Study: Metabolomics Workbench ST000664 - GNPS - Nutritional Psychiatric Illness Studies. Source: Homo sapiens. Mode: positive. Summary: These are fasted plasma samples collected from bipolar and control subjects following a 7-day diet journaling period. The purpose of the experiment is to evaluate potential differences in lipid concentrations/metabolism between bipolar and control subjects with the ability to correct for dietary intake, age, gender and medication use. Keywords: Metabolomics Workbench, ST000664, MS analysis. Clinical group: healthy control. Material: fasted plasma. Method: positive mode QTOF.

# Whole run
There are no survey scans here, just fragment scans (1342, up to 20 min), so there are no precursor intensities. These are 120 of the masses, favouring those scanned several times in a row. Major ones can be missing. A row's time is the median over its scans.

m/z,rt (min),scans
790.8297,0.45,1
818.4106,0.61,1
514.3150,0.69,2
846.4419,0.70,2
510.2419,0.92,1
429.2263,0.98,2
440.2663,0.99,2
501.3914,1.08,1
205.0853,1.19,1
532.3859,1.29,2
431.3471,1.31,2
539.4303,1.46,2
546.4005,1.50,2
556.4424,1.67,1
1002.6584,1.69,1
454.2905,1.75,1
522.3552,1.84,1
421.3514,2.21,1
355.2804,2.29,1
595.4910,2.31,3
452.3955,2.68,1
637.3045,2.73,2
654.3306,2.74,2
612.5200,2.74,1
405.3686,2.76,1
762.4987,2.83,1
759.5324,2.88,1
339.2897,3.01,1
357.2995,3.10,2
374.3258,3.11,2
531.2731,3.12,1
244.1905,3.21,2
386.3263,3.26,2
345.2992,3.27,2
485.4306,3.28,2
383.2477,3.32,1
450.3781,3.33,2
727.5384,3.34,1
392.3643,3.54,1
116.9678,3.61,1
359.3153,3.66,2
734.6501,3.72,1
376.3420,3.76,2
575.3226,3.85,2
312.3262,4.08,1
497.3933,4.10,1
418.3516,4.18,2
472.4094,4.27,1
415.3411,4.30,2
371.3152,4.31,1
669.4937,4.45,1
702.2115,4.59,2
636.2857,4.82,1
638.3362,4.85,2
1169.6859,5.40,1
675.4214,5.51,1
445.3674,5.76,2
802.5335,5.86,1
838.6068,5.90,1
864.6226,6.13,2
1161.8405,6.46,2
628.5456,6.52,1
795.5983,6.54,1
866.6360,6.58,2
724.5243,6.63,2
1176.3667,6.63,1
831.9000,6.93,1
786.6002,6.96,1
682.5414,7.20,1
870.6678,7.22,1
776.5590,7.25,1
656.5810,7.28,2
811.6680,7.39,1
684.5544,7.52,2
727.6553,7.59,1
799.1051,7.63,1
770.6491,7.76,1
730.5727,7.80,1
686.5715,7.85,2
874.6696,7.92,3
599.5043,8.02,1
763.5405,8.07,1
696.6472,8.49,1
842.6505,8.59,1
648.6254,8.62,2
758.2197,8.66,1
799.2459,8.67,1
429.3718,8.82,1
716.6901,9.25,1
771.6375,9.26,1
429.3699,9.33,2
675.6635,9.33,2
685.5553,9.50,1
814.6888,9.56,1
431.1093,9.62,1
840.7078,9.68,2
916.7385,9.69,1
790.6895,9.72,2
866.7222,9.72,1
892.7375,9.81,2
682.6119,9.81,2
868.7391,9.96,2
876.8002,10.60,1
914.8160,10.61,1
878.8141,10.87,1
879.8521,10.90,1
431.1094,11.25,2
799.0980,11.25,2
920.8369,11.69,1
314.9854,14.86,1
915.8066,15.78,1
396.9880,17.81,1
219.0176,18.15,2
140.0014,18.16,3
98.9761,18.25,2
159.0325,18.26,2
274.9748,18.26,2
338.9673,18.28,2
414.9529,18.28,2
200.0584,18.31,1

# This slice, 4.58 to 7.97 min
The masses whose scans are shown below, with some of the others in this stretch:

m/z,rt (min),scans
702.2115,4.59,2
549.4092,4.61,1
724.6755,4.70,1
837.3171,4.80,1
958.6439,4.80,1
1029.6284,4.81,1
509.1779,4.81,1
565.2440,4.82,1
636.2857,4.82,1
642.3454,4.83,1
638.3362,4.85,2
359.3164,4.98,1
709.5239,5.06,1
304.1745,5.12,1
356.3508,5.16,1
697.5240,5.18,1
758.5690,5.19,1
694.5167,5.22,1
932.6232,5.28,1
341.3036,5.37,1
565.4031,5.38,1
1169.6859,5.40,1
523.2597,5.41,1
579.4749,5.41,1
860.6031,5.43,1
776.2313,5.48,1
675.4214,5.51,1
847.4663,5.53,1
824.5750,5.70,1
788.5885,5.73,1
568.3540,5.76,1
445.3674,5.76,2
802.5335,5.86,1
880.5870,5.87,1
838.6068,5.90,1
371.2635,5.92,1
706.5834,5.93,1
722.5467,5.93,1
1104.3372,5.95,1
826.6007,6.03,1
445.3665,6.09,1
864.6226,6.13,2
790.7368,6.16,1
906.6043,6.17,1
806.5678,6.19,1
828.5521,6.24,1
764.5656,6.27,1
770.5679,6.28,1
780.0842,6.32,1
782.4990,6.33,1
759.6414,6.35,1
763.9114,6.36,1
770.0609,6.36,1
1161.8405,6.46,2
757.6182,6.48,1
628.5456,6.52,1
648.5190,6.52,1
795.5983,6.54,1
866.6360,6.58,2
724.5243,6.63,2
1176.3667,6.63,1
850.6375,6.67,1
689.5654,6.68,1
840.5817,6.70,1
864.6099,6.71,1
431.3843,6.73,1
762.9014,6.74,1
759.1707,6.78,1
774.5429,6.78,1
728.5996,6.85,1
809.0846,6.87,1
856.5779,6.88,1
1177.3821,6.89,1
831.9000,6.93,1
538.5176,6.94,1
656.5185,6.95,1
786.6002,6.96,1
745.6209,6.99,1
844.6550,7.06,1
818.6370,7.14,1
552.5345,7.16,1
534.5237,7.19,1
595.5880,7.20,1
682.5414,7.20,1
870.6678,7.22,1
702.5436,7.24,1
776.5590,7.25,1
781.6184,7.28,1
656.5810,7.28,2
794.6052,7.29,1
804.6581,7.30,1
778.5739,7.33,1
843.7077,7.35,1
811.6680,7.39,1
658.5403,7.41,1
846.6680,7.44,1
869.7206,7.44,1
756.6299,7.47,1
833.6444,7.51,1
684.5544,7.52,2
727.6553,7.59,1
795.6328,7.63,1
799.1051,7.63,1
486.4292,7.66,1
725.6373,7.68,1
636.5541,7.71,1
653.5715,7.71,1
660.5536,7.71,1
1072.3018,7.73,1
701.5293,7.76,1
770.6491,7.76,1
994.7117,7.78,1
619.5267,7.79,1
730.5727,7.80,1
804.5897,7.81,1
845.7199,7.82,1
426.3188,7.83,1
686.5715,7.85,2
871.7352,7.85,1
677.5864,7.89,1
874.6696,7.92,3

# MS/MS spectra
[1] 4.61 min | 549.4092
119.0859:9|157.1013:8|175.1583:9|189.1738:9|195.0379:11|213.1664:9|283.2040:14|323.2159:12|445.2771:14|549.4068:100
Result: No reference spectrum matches. Formula: undetermined. By mass alone: 157.1013 C12H13+, 119.0859 C9H11+.

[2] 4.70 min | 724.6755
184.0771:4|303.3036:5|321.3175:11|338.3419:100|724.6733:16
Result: Best ion formula, uncertain: C45H90NO5+. Estimated probability 0.66.
Assigned peaks: 338.3419 C22H44NO+; 321.3175 C22H41O+; 303.3036 C22H39+

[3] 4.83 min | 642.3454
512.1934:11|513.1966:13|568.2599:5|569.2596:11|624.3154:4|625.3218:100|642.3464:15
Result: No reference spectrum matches. Candidate ion formulas, none certain: C39H46F2N3O3+, score 0.09. Mass differences fit NH3 to 625.3218.

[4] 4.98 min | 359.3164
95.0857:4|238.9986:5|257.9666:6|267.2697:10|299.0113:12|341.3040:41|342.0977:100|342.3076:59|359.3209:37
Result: Composition C21H43O4+; not identified further.

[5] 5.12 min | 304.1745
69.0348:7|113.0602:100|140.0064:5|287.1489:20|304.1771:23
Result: [M+NH4]+ of C14H22O6, probably C=C(C)C(=O)OCCOCCOCCOC(=O)C(=C)C. Estimated probability 0.79. Likely class: Carboxylic acids and derivatives.
Candidates for C14H22O6 [M+NH4]+, with the chance of each: C=C(C)C(=O)OCCOCCOCCOC(=O)C(=C)C, p=0.79; none of these, p=0.21
Assigned peaks: 304.1771 precursor; 287.1489 C14H23O6+ loss of NH3; 113.0602 C6H9O2+ (piece *CCOC(=O)C(=C)C); 69.0348 C4H5O+ (piece *C(=O)C(=C)C)

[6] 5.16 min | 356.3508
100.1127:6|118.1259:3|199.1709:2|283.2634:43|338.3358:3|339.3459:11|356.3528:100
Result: Best ion formula, uncertain: C22H46NO2+. Estimated probability 0.63.
Assigned peaks: 356.3528 precursor; 283.2634 C18H35O2+ loss of C4H11N; 199.1709 C12H23O2+; 100.1127 C6H14N+

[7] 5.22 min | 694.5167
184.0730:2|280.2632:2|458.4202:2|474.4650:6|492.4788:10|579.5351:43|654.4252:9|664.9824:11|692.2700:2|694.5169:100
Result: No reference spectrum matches. Candidate ion formulas, none certain: C40H73NO6P+, score 0.29.

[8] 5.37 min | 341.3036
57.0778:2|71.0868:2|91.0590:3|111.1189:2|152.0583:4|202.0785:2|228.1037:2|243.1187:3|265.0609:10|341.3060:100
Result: Best ion formula, uncertain: C21H41O3+. This spectrum alone may not be enough to confirm it.

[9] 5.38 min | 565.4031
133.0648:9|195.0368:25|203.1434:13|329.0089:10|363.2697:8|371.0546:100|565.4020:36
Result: Composition C40H53O2+; not identified further. Some main peaks are unassigned, so the spectrum may be mixed.

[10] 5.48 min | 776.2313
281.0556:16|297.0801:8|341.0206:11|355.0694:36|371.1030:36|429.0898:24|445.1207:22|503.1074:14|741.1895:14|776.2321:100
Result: Likely siloxane background ion. Estimated probability 0.95.

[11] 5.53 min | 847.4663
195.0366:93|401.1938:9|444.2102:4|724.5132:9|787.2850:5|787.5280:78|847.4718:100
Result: Best ion formula, uncertain: C46H74KNaO8P+. Another ion of the same compound would help confirm this. Estimated probability 0.66.

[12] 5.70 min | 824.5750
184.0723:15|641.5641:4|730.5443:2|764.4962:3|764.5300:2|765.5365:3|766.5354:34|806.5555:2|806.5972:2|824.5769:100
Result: Best ion formula, uncertain: C46H83NO9P+. This scan alone may not settle the call. Estimated probability 0.65.
Assigned peaks: 824.5769 precursor; 766.5354 C43H77NO8P+ loss of C3H6O; 764.5300 C43H75NO8P+ loss of C3H8O; 730.5443 C40H77NO8P+ loss of C6H6O; 641.5641 C39H78O4P+

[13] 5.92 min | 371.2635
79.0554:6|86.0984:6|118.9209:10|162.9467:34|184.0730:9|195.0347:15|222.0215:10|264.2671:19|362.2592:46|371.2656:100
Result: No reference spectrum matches. Formula: undetermined. By mass alone: 79.0554 C6H7+.

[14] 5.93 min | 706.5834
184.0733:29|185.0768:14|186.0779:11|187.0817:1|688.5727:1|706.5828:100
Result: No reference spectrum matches. Candidate ion formulas, none certain: C38H81N3O6P+, score 0.54. If right, neutral C38H80N3O6P, [M+H]+.

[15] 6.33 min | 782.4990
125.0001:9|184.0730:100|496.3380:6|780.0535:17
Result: Best ion formula, uncertain: C42H73NO10P+. Estimated probability 0.79. Likely class: Glycerophospholipids.
Candidates for C42H72NO10P [M+H]+, with the chance of each: CCCCC=CCCCCCCCC(=O)OCC(COP(=O)([O-])OCC[N+](C)(C)C)OC(=O)CCCC=CCC1C=CC(=O)C1C=CC(O)CCCCC, p=0.17; CCCCC=CCCCCCCCC(=O)OC(COC(=O)CCCC=CCC1C=CC(=O)C1C=CC(O)CCCCC)COP(=O)([O-])OCC[N+](C)(C)C, p=0.06; none of these, p=0.77
Assigned peaks: 496.3380 C24H51NO7P+; 184.0730 C5H15NO4P+; 125.0001 C2H6O4P+

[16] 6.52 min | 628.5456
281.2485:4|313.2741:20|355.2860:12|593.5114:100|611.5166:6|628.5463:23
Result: Best ion formula, uncertain: C37H74NO6+.
Assigned peaks: 628.5463 precursor; 593.5114 C37H69O5+ loss of H2O + NH3; 355.2860 C21H39O4+; 313.2741 C19H37O3+; 281.2485 C18H33O2+

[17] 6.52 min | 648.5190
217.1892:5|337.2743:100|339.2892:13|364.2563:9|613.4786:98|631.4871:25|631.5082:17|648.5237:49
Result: Best ion formula, uncertain: C39H70NO6+. This spectrum alone may not be enough to confirm it.

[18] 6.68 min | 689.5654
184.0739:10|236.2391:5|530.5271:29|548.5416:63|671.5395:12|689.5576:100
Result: Likely inorganic or metal-containing ion. Estimated probability 0.80.

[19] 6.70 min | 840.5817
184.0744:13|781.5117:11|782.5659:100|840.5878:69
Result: Likely the lipid PC O-40:7 (C48H84NO7P, [M+Na]+). Another ion of the same compound would help confirm this. Estimated probability 0.83.
Assigned peaks: 840.5878 precursor; 781.5117 C45H75NaO7P+ loss of C3H9N

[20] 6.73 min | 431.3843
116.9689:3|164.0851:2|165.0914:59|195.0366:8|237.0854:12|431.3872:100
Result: Likely alpha-Tocopherol, Cc1c(C)c2c(c(C)c1O)CCC(C)(CCCC(C)CCCC(C)CCCC(C)C)O2 or a close isomer (C29H50O2, [M+H]+). Estimated probability 0.74. Likely class: Prenol lipids.
Candidates for C29H50O2 [M+H]+, with the chance of each: alpha-Tocopherol, Cc1c(C)c2c(c(C)c1O)CCC(C)(CCCC(C)CCCC(C)CCCC(C)C)O2, p=0.39; Cc1c(C)c2c(c(C)c1O)OCC(C)(CCCC(C)CCCC(C)CCCC(C)C)C2, p=0.12; COc1cc2c(c(C)c1C)OC(C)(CCCC(C)CCCC(C)CCCC(C)C)CC2, p=0.08; Cc1c(C)c2c(c(C)c1O)CC(CCCC(C)CCCC(C)CCCC(C)C)C(C)O2, p=0.08; 2-hexadecyl-2,5,7,8-tetramethyl-3,4-dihydrochromen-6-ol, CCCCCCCCCCCCCCCCC1(C)CCc2c(C)c(O)c(C)c(C)c2O1, p=0.04; none of these, p=0.29
Assigned peaks: 431.3872 precursor; 165.0914 C10H13O2+

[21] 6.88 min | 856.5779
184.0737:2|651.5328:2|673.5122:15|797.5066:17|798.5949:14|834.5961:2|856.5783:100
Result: Ion C48H84NNaO8P+, likely [M+Na]+ of C48H84NO8P; structure open. Estimated probability 0.91.
Assigned peaks: 856.5783 precursor; 797.5066 C45H75NaO8P+ loss of C3H9N

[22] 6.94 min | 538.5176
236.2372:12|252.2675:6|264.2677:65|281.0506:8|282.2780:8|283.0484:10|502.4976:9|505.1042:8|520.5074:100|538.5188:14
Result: Lipid: Cer 18:1;O2/16:0 (C34H67NO3, [M+H]+).
Assigned peaks: 538.5188 precursor; 520.5074 C34H66NO2+ loss of H2O; 502.4976 C34H64NO+ loss of 2 H2O; 282.2780 C18H36NO+; 264.2677 C18H34N+; 252.2675 C17H34N+; 236.2372 C16H30N+

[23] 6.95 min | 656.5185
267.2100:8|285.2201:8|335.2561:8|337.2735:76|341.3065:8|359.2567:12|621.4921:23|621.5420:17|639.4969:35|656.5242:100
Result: Best ion formula, uncertain: C41H70NO5+. This scan alone may not settle the call. Estimated probability 0.79.
Assigned peaks: 656.5242 precursor; 639.4969 C41H67O5+ loss of NH3; 621.4921 C41H65O4+ loss of H2O + NH3; 359.2567 C23H35O3+; 341.3065 C21H41O3+; 337.2735 C21H37O3+; 285.2201 C20H29O+; 267.2100 C20H27+

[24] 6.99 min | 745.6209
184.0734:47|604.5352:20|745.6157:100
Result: Level 3: SM 37:1;O2 | C42H85N2O6P | [M+H]+.
Assigned peaks: 745.6157 precursor; 184.0734 C5H15NO4P+

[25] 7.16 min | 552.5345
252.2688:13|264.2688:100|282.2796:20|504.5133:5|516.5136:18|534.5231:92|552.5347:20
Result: Level 3: Cer 18:1;O2/17:0 | C35H69NO3 | [M+H]+. Double-bond positions are not determined.
Assigned peaks: 552.5347 precursor; 534.5231 C35H68NO2+ loss of H2O; 516.5136 C35H66NO+ loss of 2 H2O; 504.5133 C34H66NO+ loss of CH4O2; 282.2796 C18H36NO+; 264.2688 C18H34N+; 252.2688 C17H34N+

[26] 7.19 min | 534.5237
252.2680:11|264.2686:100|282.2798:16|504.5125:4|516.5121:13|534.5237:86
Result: Elutes with scan 25, and the two masses fit one molecule, C35H69NO3, as [M+H]+ there and [M+H-H2O]+ here. That would make the ion C35H68NO2+.
Assigned peaks: 534.5237 precursor; 516.5121 C35H66NO+ loss of H2O; 504.5125 C34H66NO+ loss of CH2O; 282.2798 C18H36NO+; 264.2686 C18H34N+; 252.2680 C17H34N+

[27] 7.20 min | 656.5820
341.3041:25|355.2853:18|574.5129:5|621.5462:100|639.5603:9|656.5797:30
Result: Best ion formula, uncertain: C39H78NO6+.
Assigned peaks: 656.5797 precursor; 639.5603 C39H75O6+ loss of NH3; 621.5462 C39H73O5+ loss of H2O + NH3; 355.2853 C21H39O4+; 341.3041 C21H41O3+

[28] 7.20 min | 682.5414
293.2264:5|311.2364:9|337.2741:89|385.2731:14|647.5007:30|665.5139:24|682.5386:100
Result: [M+NH4]+ of DG 18:2_22:6, C43H68O5 (rule-based lipid annotation).
Assigned peaks: 682.5386 precursor; 665.5139 C43H69O5+ loss of NH3; 647.5007 C43H67O4+ loss of H2O + NH3; 385.2731 C25H37O3+; 337.2741 C21H37O3+; 311.2364 C22H31O+; 293.2264 C22H29+

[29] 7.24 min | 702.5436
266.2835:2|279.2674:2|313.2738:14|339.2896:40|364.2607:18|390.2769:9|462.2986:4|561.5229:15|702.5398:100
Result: Ion C39H77NO7P+, likely [M+H]+ of C39H76NO7P; structure open. Estimated probability 1.00. Likely class: Glycerophospholipids.
Assigned peaks: 702.5398 precursor; 561.5229 C37H69O3+; 462.2986 C23H45NO6P+; 390.2769 C20H41NO4P+; 364.2607 C18H39NO4P+; 339.2896 C21H39O3+; 313.2738 C19H37O3+; 279.2674 C19H35O+; 266.2835 C18H36N+

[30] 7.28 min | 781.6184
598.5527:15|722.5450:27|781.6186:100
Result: Ion C43H87N2NaO6P+, likely [M+Na]+ of C43H87N2O6P; structure open. Estimated probability 0.90. Likely class: Sphingolipids.
Assigned peaks: 781.6186 precursor; 722.5450 C40H78NNaO6P+ loss of C3H9N

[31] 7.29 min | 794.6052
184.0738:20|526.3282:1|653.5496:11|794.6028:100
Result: ether phosphatidylcholine; PC O-38:5; C46H84NO7P; [M+H]+.
Assigned peaks: 794.6028 precursor; 526.3282 C28H49NO6P+; 184.0738 C5H15NO4P+

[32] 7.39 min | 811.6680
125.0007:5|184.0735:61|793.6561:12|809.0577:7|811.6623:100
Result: Level 3: SM 42:3;O2 | C47H91N2O6P | [M+H]+.
Assigned peaks: 811.6623 precursor; 793.6561 C47H90N2O5P+ loss of H2O; 184.0735 C5H15NO4P+; 125.0007 C2H6O4P+

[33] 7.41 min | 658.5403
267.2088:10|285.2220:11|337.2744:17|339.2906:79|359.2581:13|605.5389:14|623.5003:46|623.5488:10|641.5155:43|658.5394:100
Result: Best ion formula, uncertain: C41H72NO5+.
Assigned peaks: 658.5394 precursor; 641.5155 C41H69O5+ loss of NH3; 605.5389 C38H71NO4+•; 359.2581 C23H35O3+; 339.2906 C21H39O3+; 337.2744 C21H37O3+; 285.2220 C20H29O+

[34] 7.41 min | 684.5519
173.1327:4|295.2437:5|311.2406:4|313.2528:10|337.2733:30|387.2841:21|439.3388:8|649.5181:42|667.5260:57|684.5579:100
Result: Composition C43H74NO5+; not identified further.

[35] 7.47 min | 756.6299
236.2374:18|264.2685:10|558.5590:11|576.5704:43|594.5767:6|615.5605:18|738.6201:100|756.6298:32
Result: Composition C44H86NO8+; not identified further. Estimated probability 1.00. Likely class: Sphingolipids.
Assigned peaks: 756.6298 precursor; 615.5605 C37H75O6+; 576.5704 C38H74NO2+; 558.5590 C38H72NO+; 264.2685 C18H34N+; 236.2374 C16H30N+

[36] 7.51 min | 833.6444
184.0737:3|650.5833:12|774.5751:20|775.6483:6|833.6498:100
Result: [M+Na]+ of SM 42:3;O2, C47H91N2O6P. Estimated probability 0.94.
Assigned peaks: 833.6498 precursor; 774.5751 C44H82NNaO6P+ loss of C3H9N

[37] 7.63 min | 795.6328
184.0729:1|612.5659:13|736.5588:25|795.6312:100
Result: Ion C44H89N2NaO6P+, likely [M+Na]+ of C44H89N2O6P; structure open. Estimated probability 0.95. Likely class: Sphingolipids.
Assigned peaks: 795.6312 precursor; 736.5588 C41H80NNaO6P+ loss of C3H9N

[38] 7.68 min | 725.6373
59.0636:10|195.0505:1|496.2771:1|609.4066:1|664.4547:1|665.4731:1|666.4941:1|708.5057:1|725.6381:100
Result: Best ion formula, uncertain: C43H85N2O6+. Another ion of the same compound would help confirm this.

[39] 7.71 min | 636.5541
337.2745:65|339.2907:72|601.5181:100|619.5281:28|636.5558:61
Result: Level 3: DG 18:1_18:2 | C39H70O5 | [M+NH4]+.
Assigned peaks: 636.5558 precursor; 619.5281 C39H71O5+ loss of NH3; 601.5181 C39H69O4+ loss of H2O + NH3; 339.2907 C21H39O3+; 337.2745 C21H37O3+

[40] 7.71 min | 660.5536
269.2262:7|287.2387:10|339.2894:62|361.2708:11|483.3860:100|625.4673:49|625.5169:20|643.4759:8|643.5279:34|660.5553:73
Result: Composition C41H74NO5+; not identified further.

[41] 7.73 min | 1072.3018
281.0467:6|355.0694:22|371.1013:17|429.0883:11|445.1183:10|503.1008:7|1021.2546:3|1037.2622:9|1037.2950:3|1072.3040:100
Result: Likely siloxane background ion. Estimated probability 0.95.

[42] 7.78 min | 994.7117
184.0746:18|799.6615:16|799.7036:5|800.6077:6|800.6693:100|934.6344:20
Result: A weak lead: Hex2Cer 42:2;O2, C54H101NO13, [M+Na]+. Another ion of the same compound would help confirm this. Estimated probability 0.51.
Assigned peaks: 799.7036 C48H95O8+

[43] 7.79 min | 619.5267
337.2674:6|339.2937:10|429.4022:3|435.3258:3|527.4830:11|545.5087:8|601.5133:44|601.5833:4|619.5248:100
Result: Appears at about the same time as scan 39, and the two masses fit one molecule, C39H70O5, as [M+NH4]+ there and [M+H]+ here. Going by this scan only: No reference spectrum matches. Candidate ion formulas, none certain: C34H71N2O7+, score 0.58. If right, neutral C34H70N2O7, [M+H]+. If C34H71N2O7+: assigned ions: 601.5133 C34H69N2O6+, 527.4830 C31H63N2O4+.

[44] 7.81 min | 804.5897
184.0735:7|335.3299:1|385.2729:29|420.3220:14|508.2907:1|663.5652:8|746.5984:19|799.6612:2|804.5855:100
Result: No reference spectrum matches. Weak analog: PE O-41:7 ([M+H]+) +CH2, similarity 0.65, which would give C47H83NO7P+. Formula: undetermined.

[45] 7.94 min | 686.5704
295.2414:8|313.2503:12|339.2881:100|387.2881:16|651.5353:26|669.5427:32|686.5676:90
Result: Fragments are those of a diacylglycerol. Mass fits DG 18:1_22:5, C43H72O5, as [M+NH4]+. Chain lengths come from the fragments; sn-positions and double-bond positions are open.
Assigned peaks: 686.5676 precursor; 669.5427 C43H73O5+ loss of NH3; 651.5353 C43H71O4+ loss of H2O + NH3; 387.2881 C25H39O3+; 339.2881 C21H39O3+; 295.2414 C22H31+

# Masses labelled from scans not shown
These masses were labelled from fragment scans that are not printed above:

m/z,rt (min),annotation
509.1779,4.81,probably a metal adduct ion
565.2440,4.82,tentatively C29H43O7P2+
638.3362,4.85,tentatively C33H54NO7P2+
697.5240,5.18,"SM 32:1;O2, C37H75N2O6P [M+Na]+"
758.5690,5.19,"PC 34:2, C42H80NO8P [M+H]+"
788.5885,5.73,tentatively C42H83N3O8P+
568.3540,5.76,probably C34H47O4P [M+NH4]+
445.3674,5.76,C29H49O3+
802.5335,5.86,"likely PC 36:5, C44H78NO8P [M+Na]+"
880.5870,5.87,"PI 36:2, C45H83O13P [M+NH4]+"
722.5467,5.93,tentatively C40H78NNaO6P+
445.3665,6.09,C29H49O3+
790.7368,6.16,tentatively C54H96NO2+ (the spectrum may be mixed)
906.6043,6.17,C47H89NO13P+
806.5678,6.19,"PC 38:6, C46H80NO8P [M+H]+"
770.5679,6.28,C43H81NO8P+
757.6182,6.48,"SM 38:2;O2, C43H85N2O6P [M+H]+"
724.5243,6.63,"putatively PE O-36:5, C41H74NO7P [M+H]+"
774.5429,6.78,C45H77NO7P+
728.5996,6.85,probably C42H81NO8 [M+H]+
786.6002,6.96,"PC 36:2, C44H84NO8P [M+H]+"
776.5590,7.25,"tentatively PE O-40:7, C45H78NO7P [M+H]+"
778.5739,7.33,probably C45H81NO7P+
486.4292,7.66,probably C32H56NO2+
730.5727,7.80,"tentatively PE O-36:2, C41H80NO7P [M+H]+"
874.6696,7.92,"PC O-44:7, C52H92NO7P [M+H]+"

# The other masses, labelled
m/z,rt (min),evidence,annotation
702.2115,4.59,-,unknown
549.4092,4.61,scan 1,unknown
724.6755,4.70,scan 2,tentatively C45H90NO5+
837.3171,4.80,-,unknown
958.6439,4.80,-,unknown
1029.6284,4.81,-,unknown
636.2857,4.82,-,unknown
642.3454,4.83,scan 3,unknown
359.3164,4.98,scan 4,probably C21H43O4+
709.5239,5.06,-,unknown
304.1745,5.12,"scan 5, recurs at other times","likely C=C(C)C(=O)OCCOCCOCCOC(=O)C(=C)C, C14H22O6 [M+NH4]+, usually a lab contaminant (perhaps background, or a peak's tail)"
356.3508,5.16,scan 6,tentatively C22H46NO2+
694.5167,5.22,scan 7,unknown
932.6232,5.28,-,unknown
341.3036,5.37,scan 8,tentatively C21H41O3+
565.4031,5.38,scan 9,probably C40H53O2+ (the spectrum may be mixed)
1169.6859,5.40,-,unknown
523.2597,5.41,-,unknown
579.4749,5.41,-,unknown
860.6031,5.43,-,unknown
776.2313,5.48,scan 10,probably a siloxane background ion
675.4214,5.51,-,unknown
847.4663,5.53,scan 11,tentatively C46H74KNaO8P+
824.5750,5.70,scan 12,tentatively C46H83NO9P+
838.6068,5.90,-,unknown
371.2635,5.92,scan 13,unknown
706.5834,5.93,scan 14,unknown
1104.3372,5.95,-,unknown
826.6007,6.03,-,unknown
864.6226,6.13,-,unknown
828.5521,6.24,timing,probably [M+Na]+ of the molecule that gives 806.5678 (PC 38:6)
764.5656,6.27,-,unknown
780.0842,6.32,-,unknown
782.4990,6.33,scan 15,tentatively C42H73NO10P+
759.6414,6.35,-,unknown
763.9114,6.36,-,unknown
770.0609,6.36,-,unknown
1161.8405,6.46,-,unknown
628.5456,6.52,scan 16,tentatively C37H74NO6+
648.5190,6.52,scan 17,tentatively C39H70NO6+
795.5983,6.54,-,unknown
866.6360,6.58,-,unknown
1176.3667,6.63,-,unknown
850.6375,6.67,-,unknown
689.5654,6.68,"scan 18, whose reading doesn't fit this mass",unknown
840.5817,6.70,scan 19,"likely PC O-40:7, C48H84NO7P [M+Na]+"
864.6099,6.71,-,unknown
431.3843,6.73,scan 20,"likely alpha-Tocopherol or an isomer, C29H50O2 [M+H]+"
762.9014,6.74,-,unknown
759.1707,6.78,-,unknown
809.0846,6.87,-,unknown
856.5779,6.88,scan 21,probably C48H84NO8P [M+Na]+
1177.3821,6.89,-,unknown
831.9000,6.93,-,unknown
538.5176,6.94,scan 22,"Cer 18:1;O2/16:0, C34H67NO3 [M+H]+"
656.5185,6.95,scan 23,tentatively C41H70NO5+
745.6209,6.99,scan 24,"SM 37:1;O2, C42H85N2O6P [M+H]+"
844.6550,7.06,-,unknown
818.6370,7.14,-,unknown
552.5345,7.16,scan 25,"Cer 18:1;O2/17:0, C35H69NO3 [M+H]+"
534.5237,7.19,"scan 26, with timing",probably [M+H-H2O]+ of the molecule that gives 552.5345 (Cer 18:1;O2/17:0)
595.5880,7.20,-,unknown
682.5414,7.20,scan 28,"DG 18:2_22:6, C43H68O5 [M+NH4]+"
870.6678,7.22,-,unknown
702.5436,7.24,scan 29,probably C39H76NO7P [M+H]+
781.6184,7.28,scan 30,probably C43H87N2O6P [M+Na]+
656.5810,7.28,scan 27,tentatively C39H78NO6+
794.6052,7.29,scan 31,"PC O-38:5, C46H84NO7P [M+H]+"
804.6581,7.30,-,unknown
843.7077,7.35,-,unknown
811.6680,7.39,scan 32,"SM 42:3;O2, C47H91N2O6P [M+H]+"
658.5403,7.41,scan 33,tentatively C41H72NO5+
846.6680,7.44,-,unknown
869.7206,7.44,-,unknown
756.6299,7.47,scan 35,C44H86NO8+
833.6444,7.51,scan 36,"SM 42:3;O2, C47H91N2O6P [M+Na]+"
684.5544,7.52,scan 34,probably C43H74NO5+
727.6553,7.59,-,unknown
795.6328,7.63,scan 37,probably C44H89N2O6P [M+Na]+
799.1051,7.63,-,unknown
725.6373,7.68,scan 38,tentatively C43H85N2O6+
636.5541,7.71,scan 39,"DG 18:1_18:2, C39H70O5 [M+NH4]+"
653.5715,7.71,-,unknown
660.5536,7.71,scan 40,probably C41H74NO5+
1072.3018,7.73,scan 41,probably a siloxane background ion
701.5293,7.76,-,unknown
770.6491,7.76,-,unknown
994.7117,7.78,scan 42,"tentatively Hex2Cer 42:2;O2, C54H101NO13 [M+Na]+"
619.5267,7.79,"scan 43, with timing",probably [M+H]+ of the molecule that gives 636.5541 (DG 18:1_18:2)
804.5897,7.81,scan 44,unknown
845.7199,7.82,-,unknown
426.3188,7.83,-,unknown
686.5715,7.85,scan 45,"DG 18:1_22:5, C43H72O5 [M+NH4]+"
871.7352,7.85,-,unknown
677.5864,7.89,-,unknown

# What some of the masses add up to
- At 6.19 min, 2 masses probably come from one molecule, PC 38:6 (C46H80NO8P): 806.5678 [M+H]+ and 828.5521 [M+Na]+.
- At 7.16 min, 2 masses probably come from one molecule, Cer 18:1;O2/17:0 (C35H69NO3): 552.5345 [M+H]+ and 534.5237 [M+H-H2O]+.
- At 7.71 min, 2 masses probably come from one molecule, DG 18:1_18:2 (C39H70O5): 636.5541 [M+NH4]+ and 619.5267 [M+H]+.